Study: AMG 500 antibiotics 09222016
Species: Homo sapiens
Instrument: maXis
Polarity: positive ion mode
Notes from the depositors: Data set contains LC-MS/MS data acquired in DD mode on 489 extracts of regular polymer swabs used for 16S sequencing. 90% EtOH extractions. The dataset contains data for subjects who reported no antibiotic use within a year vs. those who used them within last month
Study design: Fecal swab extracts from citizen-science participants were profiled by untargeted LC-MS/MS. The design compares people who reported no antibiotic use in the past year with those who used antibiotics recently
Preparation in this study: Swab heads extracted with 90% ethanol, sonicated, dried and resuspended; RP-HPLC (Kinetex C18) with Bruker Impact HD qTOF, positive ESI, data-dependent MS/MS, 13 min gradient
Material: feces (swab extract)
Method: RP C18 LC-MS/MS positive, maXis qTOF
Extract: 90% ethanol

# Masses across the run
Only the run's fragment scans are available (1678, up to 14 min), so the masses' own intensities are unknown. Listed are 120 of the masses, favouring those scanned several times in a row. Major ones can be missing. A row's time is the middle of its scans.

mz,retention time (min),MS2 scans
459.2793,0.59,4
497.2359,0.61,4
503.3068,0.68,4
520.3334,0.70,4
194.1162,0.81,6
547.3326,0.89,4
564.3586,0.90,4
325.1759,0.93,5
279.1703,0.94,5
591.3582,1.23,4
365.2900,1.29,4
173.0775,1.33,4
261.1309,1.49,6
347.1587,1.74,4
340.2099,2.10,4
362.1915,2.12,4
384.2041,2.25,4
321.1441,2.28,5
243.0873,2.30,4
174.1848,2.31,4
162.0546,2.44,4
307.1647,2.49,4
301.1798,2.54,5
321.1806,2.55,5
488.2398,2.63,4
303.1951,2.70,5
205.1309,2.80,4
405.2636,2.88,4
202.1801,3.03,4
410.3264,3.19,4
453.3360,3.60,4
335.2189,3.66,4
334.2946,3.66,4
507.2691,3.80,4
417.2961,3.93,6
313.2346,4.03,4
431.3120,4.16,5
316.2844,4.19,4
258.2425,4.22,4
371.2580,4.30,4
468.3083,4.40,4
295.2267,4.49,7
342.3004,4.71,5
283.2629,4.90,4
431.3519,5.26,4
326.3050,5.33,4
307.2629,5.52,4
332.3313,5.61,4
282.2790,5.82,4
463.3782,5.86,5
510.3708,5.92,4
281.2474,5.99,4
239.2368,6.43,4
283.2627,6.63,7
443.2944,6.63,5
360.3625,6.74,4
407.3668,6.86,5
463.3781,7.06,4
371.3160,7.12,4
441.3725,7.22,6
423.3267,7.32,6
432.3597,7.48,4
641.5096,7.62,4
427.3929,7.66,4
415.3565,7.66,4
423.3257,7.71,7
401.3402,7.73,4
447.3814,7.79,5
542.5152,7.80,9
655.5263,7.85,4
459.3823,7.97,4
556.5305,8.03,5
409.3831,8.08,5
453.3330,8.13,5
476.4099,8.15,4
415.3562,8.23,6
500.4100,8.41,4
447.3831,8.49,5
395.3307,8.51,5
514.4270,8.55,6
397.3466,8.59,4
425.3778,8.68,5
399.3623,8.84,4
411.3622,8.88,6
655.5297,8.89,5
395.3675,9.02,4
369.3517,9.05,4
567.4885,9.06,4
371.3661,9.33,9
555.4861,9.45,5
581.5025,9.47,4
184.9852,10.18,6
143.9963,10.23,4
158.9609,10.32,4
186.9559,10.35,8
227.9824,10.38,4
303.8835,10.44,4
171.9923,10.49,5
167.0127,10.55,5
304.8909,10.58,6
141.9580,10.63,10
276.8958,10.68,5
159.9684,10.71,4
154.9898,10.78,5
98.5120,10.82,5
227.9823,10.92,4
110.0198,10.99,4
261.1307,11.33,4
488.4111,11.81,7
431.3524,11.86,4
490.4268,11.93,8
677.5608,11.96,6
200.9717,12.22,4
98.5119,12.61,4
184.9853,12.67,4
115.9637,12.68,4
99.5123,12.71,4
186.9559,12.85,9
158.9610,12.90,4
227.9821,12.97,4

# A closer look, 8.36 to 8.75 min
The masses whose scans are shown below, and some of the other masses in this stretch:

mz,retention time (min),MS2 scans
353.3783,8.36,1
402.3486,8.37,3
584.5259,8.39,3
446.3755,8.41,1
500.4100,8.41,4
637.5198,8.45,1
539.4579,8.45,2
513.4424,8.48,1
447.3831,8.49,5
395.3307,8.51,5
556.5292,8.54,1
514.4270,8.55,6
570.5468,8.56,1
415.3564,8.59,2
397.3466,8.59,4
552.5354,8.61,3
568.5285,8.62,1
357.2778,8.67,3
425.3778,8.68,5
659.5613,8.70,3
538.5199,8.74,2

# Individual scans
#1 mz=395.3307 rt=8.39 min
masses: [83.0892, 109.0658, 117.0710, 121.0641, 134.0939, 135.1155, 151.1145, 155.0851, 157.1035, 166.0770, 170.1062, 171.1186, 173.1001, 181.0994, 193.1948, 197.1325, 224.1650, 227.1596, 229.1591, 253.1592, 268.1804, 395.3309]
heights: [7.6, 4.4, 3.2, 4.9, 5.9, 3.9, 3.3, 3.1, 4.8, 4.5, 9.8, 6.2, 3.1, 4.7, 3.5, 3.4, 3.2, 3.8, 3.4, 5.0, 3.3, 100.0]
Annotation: Fragments with one fitting formula: 155.0851 C12H11+, 121.0641 C8H9O+.

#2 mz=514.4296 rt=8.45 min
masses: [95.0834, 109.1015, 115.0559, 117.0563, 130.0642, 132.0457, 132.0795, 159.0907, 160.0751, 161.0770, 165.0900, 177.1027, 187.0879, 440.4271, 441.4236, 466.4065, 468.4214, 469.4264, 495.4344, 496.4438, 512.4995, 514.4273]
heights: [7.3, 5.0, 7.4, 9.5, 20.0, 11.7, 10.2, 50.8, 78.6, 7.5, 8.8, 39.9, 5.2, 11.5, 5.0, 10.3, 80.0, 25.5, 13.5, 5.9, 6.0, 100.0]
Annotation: Mass differences fit CH2O2 to 468.4214, C2H2O3 to 440.4271. Fragments with one fitting formula: 159.0907 C10H11N2+, 130.0642 C9H8N+, 109.1015 C8H13+. Often a marker: 159.0907 (tryptophan immonium), 130.0642 (indole methylene); isomers are possible.

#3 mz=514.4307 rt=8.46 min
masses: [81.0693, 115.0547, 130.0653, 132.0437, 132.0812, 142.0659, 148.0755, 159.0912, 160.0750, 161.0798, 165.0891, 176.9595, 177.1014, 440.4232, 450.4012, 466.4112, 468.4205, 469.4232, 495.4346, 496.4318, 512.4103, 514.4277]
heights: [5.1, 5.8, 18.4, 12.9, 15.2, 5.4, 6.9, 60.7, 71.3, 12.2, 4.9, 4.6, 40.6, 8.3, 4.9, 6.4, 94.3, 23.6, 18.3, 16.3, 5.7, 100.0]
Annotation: Fragments with one fitting formula: 159.0912 C10H11N2+, 130.0653 C9H8N+, 81.0693 C6H9+. Often a marker: 159.0912 (tryptophan immonium), 130.0653 (indole methylene); isomers are possible.

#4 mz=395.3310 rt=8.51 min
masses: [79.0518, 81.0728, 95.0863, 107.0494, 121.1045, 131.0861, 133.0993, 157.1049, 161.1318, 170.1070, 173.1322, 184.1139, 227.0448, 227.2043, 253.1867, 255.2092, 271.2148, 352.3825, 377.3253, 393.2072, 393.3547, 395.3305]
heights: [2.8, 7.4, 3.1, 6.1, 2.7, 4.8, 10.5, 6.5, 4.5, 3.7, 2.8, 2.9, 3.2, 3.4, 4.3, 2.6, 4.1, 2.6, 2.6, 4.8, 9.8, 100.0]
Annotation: Ion formula probably C28H43O+.

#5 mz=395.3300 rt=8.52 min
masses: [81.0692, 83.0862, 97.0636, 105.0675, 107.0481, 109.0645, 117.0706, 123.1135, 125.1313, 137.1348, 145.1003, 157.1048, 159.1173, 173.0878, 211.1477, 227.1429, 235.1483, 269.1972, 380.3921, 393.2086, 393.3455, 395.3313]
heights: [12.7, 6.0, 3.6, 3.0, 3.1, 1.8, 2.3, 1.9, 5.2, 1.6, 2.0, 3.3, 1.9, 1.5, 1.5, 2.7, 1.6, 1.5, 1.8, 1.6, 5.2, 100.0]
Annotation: Ion formula probably C28H43O+. Confidence 0.68.
Candidates, with the chance of each: 25% 1alpha-hydroxyvitamin D2, C=C1C(=CC=C2CCCC3(C)C2CCC3C(C)C=CC(C)C(C)C)CC(O)CC1O as [M+H-H2O]+; 6% CC(C)C(C)C=CC(C)C1CCC2C3=CC(=O)C45CC4CCC5(C)C3CCC21C as [M+H]+; 6% Ergosta-4,7,22-trien-3-one, CC(C)C(C)C=CC(C)C1CCC2C3=CCC4=CC(=O)CCC4(C)C3CCC21C as [M+H]+; 3% C=CC(C)CCCC(C)C1CCC2C3C=CC4=CC(=O)CCC4(C)C3CCC12C as [M+H]+; 60% something else
Fragment ions: 81.0692 C6H9+; 83.0862 C6H11+; 97.0636 C6H9O+; 107.0481 C7H7O+; 109.0645 C7H9O+; 125.1313 C9H17+; 145.1003 C11H13+; 211.1477 C16H19+; 227.1429 C16H19O+; 395.3313 C28H43O+ (precursor)

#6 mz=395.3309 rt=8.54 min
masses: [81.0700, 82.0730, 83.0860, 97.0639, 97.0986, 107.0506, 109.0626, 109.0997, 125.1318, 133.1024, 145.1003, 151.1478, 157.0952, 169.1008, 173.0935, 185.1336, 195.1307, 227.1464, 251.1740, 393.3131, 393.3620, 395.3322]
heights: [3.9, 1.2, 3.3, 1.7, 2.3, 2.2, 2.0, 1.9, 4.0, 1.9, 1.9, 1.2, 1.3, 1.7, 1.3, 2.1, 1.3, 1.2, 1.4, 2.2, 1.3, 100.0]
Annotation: Fragments with one fitting formula: 169.1008 C13H13+, 151.1478 C11H19+, 145.1003 C11H13+, 125.1318 C9H17+, 81.0700 C6H9+.

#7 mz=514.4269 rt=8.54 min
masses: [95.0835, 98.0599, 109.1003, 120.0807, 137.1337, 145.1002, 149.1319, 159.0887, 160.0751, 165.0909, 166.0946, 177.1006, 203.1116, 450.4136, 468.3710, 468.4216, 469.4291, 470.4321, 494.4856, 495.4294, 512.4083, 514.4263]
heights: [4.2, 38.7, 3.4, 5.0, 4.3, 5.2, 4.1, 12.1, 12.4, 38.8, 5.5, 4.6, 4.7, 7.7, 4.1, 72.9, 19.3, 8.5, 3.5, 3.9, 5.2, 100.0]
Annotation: Mass differences fit CH2O2 to 468.4216. Fragments with one fitting formula: 165.0909 C10H13O2+, 149.1319 C11H17+, 145.1002 C11H13+, 120.0807 C8H10N+, 98.0599 C5H8NO+. Formula candidates: C30H60NO3S+, score 0.14.

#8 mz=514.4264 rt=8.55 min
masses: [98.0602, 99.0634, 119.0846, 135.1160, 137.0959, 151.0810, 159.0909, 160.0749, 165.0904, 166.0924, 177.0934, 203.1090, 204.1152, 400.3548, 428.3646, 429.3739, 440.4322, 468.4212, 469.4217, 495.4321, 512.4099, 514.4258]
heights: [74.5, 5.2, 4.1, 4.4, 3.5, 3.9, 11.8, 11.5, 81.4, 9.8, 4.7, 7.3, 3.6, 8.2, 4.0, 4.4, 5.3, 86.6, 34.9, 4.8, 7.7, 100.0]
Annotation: Mass differences fit CH2O2 to 468.4212. Fragments with one fitting formula: 159.0909 C10H11N2+, 135.1160 C10H15+, 98.0602 C5H8NO+. Formula candidates: C30H60NO3S+, score 0.10.

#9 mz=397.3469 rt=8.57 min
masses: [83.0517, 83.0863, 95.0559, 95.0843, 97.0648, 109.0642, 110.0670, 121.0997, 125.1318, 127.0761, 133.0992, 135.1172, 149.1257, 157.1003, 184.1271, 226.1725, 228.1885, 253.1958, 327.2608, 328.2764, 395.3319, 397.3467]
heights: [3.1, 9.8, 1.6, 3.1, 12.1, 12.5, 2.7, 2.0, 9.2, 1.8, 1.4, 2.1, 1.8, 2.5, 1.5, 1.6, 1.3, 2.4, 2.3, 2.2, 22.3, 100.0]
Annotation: Composition C28H45O+; not identified further. This scan alone may not settle the call.

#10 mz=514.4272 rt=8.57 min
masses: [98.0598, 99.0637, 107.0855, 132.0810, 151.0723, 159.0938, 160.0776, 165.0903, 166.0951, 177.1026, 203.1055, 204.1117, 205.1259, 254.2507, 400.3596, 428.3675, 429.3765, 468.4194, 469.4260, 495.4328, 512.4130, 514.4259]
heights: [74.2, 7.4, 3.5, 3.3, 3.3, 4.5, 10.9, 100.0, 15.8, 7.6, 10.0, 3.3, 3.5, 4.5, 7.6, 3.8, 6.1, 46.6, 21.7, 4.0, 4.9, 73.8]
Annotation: Mass differences fit CH2O2 to 468.4194. Fragments with one fitting formula: 98.0598 C5H8NO+. Formula candidates: C33H56NO3+, score 0.48.

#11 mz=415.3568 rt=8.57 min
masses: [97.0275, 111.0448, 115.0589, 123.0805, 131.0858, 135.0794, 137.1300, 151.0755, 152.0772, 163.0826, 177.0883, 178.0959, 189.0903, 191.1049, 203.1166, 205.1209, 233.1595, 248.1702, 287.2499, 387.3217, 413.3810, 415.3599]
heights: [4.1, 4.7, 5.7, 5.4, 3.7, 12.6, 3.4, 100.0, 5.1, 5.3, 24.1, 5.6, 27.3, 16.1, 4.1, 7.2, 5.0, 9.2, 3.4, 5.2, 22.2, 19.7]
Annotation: Ion formula probably C28H47O2+. Confidence 0.86. Class: Prenol lipids.
Candidates for C28H46O2 [M+H]+, with the chance of each: 14% CC(=CCCC1(C)CCc2cc(O)c(C)c(C)c2O1)CCCC(C)CCCC(C)C; 11% CC(C)=CCCC(C)CCCC(C)CCCC1(C)CCc2cc(O)c(C)c(C)c2O1; 10% CC(=CCCC(C)CCCC1(C)CCc2cc(O)c(C)c(C)c2O1)CCCC(C)C; 8% CC(C)=CCCC(C)CCCC(C)CCCC1(C)CCc2c(C)c(O)cc(C)c2O1; 7% CC(=CCCC(C)CCCC1(C)CCc2c(C)c(O)cc(C)c2O1)CCCC(C)C; 50% something else
Fragment ions: 97.0275 C5H5O2+; 123.0805 C8H11O+; 135.0794 C9H11O+; 151.0755 C9H11O2+; 189.0903 C12H13O2+; 191.1049 C12H15O2+; 205.1209 C13H17O2+; 415.3599 C28H47O2+ (precursor)

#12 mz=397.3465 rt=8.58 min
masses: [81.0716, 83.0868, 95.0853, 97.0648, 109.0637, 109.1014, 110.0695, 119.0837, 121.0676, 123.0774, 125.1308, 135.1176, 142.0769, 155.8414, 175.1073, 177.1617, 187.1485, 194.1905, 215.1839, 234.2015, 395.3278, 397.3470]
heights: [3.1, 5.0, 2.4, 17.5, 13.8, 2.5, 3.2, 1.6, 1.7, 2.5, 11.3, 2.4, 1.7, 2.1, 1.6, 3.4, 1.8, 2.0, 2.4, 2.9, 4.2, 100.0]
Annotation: Ion formula probably C28H45O+.

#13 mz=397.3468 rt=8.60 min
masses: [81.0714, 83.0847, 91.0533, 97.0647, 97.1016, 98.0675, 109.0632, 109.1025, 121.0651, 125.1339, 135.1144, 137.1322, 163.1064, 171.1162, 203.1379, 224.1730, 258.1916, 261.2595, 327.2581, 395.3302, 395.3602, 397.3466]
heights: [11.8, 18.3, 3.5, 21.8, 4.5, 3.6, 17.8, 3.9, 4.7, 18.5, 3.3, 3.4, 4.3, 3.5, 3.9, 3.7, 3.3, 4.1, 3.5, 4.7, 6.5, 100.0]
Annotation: Composition C28H45O+; not identified further. This scan alone may not settle the call.

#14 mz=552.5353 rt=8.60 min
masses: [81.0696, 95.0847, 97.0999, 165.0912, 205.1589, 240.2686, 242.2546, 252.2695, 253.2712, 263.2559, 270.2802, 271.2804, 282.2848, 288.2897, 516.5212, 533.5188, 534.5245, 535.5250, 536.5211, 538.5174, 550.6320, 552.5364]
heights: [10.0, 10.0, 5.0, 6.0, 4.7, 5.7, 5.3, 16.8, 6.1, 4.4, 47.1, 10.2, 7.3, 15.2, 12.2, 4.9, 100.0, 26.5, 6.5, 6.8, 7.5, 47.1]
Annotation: Ion C35H70NO3+, likely [M+H]+ of C35H69NO3; structure open. This scan alone may not settle the call. Confidence 0.86.
Fragment ions: 81.0696 C6H9+; 95.0847 C7H11+; 97.0999 C7H13+; 165.0912 C10H13O2+; 205.1589 C14H21O+; 240.2686 C16H34N+; 288.2897 C17H38NO2+; 534.5245 C35H68NO2+ (loss of H2O); 538.5174 C34H68NO3+ (loss of CH2); 552.5364 C35H70NO3+ (precursor)

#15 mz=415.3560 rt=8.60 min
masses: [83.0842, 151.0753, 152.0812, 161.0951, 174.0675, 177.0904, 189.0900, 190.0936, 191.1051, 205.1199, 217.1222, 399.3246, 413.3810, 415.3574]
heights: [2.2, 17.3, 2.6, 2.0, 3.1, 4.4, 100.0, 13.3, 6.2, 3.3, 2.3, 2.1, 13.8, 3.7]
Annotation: Ion formula probably C28H47O2+. Confidence 0.66. Class: Prenol lipids.
Candidates for C28H46O2 [M+H]+, with the chance of each: 20% dehydro-gamma-tocopherol, Cc1c(O)cc2c(c1C)OC(C)(CCCC(C)CCCC(C)CCCC(C)C)C=C2; 7% Cc1cc(O)c(C)c2c1OC(C)(CCCC(C)CCCC(C)CCCC(C)C)C=C2; 4% CC(=CCCC1(C)CCc2c(C)c(O)cc(C)c2O1)CCCC(C)CCCC(C)C; 3% CC(C)=CCCC(C)CCCC(C)CCCC1(C)CCc2cc(O)c(C)c(C)c2O1; 66% something else
Fragment ions: 151.0753 C9H11O2+; 177.0904 C11H13O2+; 189.0900 C12H13O2+; 191.1051 C12H15O2+; 415.3574 C28H47O2+ (precursor)

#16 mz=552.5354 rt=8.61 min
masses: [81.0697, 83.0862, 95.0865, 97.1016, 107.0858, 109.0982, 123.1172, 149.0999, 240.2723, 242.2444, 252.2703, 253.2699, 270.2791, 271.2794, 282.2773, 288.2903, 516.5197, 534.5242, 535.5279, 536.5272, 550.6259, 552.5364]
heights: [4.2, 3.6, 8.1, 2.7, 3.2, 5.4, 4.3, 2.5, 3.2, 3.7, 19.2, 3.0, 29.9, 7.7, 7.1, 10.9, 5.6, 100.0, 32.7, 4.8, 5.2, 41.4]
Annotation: Ion C35H70NO3+, likely [M+H]+ of C35H69NO3; structure open. This scan alone may not settle the call. Confidence 0.86.
Fragment ions: 81.0697 C6H9+; 123.1172 C9H15+; 270.2791 C17H36NO+; 282.2773 C18H36NO+; 534.5242 C35H68NO2+ (loss of H2O); 552.5364 C35H70NO3+ (precursor)

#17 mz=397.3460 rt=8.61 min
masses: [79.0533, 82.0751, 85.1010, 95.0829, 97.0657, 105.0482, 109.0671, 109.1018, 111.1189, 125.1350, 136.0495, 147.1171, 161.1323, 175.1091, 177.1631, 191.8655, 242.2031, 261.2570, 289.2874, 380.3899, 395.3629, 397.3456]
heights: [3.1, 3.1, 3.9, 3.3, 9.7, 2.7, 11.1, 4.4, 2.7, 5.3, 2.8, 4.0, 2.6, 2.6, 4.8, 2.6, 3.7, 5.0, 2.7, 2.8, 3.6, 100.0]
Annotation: Ion formula probably C28H45O+.

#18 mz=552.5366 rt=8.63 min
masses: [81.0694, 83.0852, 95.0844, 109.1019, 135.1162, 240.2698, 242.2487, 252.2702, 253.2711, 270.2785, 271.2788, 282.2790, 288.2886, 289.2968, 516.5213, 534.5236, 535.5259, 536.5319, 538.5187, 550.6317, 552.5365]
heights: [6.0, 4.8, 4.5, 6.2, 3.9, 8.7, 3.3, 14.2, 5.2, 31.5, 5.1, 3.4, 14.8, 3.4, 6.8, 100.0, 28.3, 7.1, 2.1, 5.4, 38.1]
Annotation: Ion C35H70NO3+, likely [M+H]+ of C35H69NO3; structure open. Confidence 0.98.
Fragment ions: 81.0694 C6H9+; 83.0852 C6H11+; 95.0844 C7H11+; 270.2785 C17H36NO+; 288.2886 C17H38NO2+; 534.5236 C35H68NO2+ (loss of H2O); 552.5365 C35H70NO3+ (precursor)

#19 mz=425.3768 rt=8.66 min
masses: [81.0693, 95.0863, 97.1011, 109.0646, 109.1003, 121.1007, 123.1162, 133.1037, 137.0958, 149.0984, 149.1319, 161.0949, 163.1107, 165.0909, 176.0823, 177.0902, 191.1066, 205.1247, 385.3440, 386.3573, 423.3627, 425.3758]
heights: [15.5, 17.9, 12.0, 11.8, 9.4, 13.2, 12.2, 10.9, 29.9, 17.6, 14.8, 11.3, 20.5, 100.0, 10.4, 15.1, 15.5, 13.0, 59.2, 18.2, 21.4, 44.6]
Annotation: Ion formula probably C30H49O+.

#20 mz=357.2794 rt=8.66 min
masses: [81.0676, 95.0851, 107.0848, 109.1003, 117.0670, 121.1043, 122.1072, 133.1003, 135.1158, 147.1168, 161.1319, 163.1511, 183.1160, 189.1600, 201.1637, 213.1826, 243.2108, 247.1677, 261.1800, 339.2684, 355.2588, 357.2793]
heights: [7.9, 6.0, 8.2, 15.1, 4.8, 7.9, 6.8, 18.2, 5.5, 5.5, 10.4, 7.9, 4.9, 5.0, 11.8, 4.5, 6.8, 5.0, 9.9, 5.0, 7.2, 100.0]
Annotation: Composition C24H37O2+; not identified further.

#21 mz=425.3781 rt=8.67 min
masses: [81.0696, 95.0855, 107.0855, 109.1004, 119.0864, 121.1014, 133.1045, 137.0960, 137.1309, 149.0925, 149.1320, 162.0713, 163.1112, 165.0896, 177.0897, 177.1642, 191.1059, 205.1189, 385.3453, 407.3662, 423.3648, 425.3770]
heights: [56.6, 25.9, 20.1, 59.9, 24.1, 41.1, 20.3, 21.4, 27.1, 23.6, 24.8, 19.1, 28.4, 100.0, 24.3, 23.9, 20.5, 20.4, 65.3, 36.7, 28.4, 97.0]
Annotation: Composition C30H49O+; not identified further. Confidence 0.98. Class: Prenol lipids.
Candidates for C30H48O [M+H]+, with the chance of each: 25% Lupenone, C=C(C)C1CCC2(C)CCC3(C)C(CCC4C5(C)CCC(=O)C(C)(C)C5CCC43C)C12; 75% something else
Fragment ions: 81.0696 C6H9+; 95.0855 C7H11+; 107.0855 C8H11+; 109.1004 C8H13+; 121.1014 C9H13+; 137.0960 C9H13O+; 149.1320 C11H17+; 163.1112 C11H15O+; 385.3453 C27H45O+ (loss of C3H4); 407.3662 C30H47+ (loss of H2O); 425.3770 C30H49O+ (precursor)

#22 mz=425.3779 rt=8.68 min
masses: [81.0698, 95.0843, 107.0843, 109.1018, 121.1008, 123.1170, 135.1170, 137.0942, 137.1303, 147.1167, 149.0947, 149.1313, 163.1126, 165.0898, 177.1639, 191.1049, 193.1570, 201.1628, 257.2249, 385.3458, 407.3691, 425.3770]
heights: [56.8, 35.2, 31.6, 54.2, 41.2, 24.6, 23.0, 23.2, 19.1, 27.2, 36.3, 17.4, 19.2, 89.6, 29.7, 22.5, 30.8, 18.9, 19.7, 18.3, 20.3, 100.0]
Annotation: Composition C30H49O+; not identified further. This scan alone may not settle the call. Confidence 0.97.
Candidates for C30H48O [M+H]+, with the chance of each: 19% Lupenone, C=C(C)C1CCC2(C)CCC3(C)C(CCC4C5(C)CCC(=O)C(C)(C)C5CCC43C)C12; 4% CC(C)C1CCC2=C3CCC4C5C6OCC5(CCC6(C)C)CCC4(C)C3(C)CCC21C; 77% something else
Fragment ions: 81.0698 C6H9+; 95.0843 C7H11+; 107.0843 C8H11+; 121.1008 C9H13+; 123.1170 C9H15+; 135.1170 C10H15+; 147.1167 C11H15+; 149.0947 C10H13O+; 149.1313 C11H17+; 177.1639 C13H21+; 193.1570 C13H21O+; 201.1628 C15H21+; 257.2249 C19H29+; 385.3458 C27H45O+ (loss of C3H4); 425.3770 C30H49O+ (precursor)

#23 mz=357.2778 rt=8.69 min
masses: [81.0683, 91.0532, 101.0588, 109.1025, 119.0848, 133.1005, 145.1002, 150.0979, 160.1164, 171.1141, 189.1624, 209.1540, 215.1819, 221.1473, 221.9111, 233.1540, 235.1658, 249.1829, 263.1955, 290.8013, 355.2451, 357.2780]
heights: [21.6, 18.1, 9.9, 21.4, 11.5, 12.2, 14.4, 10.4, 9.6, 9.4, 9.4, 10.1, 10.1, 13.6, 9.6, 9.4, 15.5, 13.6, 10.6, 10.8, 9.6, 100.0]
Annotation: Ion formula probably C24H37O2+.

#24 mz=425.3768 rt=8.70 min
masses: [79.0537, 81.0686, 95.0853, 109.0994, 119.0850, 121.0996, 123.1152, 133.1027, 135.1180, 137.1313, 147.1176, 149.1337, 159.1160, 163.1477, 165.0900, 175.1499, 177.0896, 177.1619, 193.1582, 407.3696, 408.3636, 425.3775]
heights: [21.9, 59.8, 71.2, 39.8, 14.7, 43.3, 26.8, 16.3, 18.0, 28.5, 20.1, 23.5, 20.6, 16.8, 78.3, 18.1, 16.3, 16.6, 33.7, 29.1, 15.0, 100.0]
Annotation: Composition C30H49O+; not identified further. This scan alone may not settle the call.

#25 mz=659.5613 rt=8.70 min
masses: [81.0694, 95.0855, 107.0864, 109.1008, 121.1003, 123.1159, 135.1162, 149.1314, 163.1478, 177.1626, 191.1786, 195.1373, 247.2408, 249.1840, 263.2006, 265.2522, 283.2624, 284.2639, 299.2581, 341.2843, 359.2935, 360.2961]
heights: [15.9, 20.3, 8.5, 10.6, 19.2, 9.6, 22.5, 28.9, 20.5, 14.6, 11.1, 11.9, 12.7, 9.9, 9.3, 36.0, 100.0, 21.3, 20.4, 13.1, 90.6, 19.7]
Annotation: Ion C42H75O5+, likely [M+H]+ of C42H74O5; structure open. Confidence 0.88. Class: Steroids and steroid derivatives.
Fragment ions: 81.0694 C6H9+; 95.0855 C7H11+; 109.1008 C8H13+; 121.1003 C9H13+; 123.1159 C9H15+; 135.1162 C10H15+; 149.1314 C11H17+; 163.1478 C12H19+; 177.1626 C13H21+; 191.1786 C14H23+; 195.1373 C12H19O2+; 247.2408 C18H31+; 249.1840 C16H25O2+; 263.2006 C17H27O2+; 265.2522 C18H33O+; 283.2624 C18H35O2+; 299.2581 C18H35O3+; 359.2935 C24H39O2+

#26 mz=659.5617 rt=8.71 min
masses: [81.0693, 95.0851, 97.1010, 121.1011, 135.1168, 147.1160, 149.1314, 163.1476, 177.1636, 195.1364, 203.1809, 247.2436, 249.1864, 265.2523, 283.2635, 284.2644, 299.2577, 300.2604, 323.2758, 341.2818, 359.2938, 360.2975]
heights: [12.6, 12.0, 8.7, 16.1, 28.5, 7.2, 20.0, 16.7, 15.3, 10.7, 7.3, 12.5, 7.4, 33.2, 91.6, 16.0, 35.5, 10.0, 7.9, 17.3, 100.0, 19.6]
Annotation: Ion C42H75O5+, likely [M+H]+ of C42H74O5; structure open. Confidence 0.87. Class: Steroids and steroid derivatives.
Fragment ions: 81.0693 C6H9+; 95.0851 C7H11+; 97.1010 C7H13+; 121.1011 C9H13+; 135.1168 C10H15+; 147.1160 C11H15+; 149.1314 C11H17+; 163.1476 C12H19+; 177.1636 C13H21+; 195.1364 C12H19O2+; 265.2523 C18H33O+; 299.2577 C18H35O3+; 341.2818 C24H37O+; 359.2938 C24H39O2+

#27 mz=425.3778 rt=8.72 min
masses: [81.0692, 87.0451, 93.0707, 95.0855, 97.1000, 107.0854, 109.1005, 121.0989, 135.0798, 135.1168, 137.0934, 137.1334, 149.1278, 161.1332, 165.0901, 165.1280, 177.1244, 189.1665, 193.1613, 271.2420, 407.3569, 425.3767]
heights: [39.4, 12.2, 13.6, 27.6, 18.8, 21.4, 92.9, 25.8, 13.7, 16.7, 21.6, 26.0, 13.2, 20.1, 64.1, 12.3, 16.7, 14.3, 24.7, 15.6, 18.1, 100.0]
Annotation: Composition C30H49O+; not identified further.

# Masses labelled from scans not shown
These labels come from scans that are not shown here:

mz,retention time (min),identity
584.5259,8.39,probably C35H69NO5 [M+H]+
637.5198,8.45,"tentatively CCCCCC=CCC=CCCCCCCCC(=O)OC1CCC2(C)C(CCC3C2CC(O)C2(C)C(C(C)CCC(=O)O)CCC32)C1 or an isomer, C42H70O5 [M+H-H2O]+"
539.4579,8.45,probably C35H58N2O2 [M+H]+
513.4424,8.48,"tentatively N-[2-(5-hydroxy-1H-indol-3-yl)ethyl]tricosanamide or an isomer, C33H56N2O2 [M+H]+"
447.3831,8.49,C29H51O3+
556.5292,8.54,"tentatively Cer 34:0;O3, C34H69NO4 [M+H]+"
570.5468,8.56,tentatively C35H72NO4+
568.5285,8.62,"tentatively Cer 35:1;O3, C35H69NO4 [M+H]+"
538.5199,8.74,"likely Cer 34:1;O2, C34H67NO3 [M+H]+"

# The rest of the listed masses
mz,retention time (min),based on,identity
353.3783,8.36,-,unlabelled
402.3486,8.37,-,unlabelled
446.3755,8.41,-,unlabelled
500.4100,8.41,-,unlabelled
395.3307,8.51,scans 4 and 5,tentatively C28H43O+
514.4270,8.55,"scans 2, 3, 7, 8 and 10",unlabelled
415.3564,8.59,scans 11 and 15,tentatively C28H47O2+
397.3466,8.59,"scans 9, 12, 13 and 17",probably C28H45O+
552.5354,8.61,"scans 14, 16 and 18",probably C35H69NO3 [M+H]+
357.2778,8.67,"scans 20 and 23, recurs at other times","probably C24H37O2+ (perhaps background, or a peak's tail)"
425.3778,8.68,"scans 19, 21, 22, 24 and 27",tentatively C30H49O+
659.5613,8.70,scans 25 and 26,probably C42H74O5 [M+H]+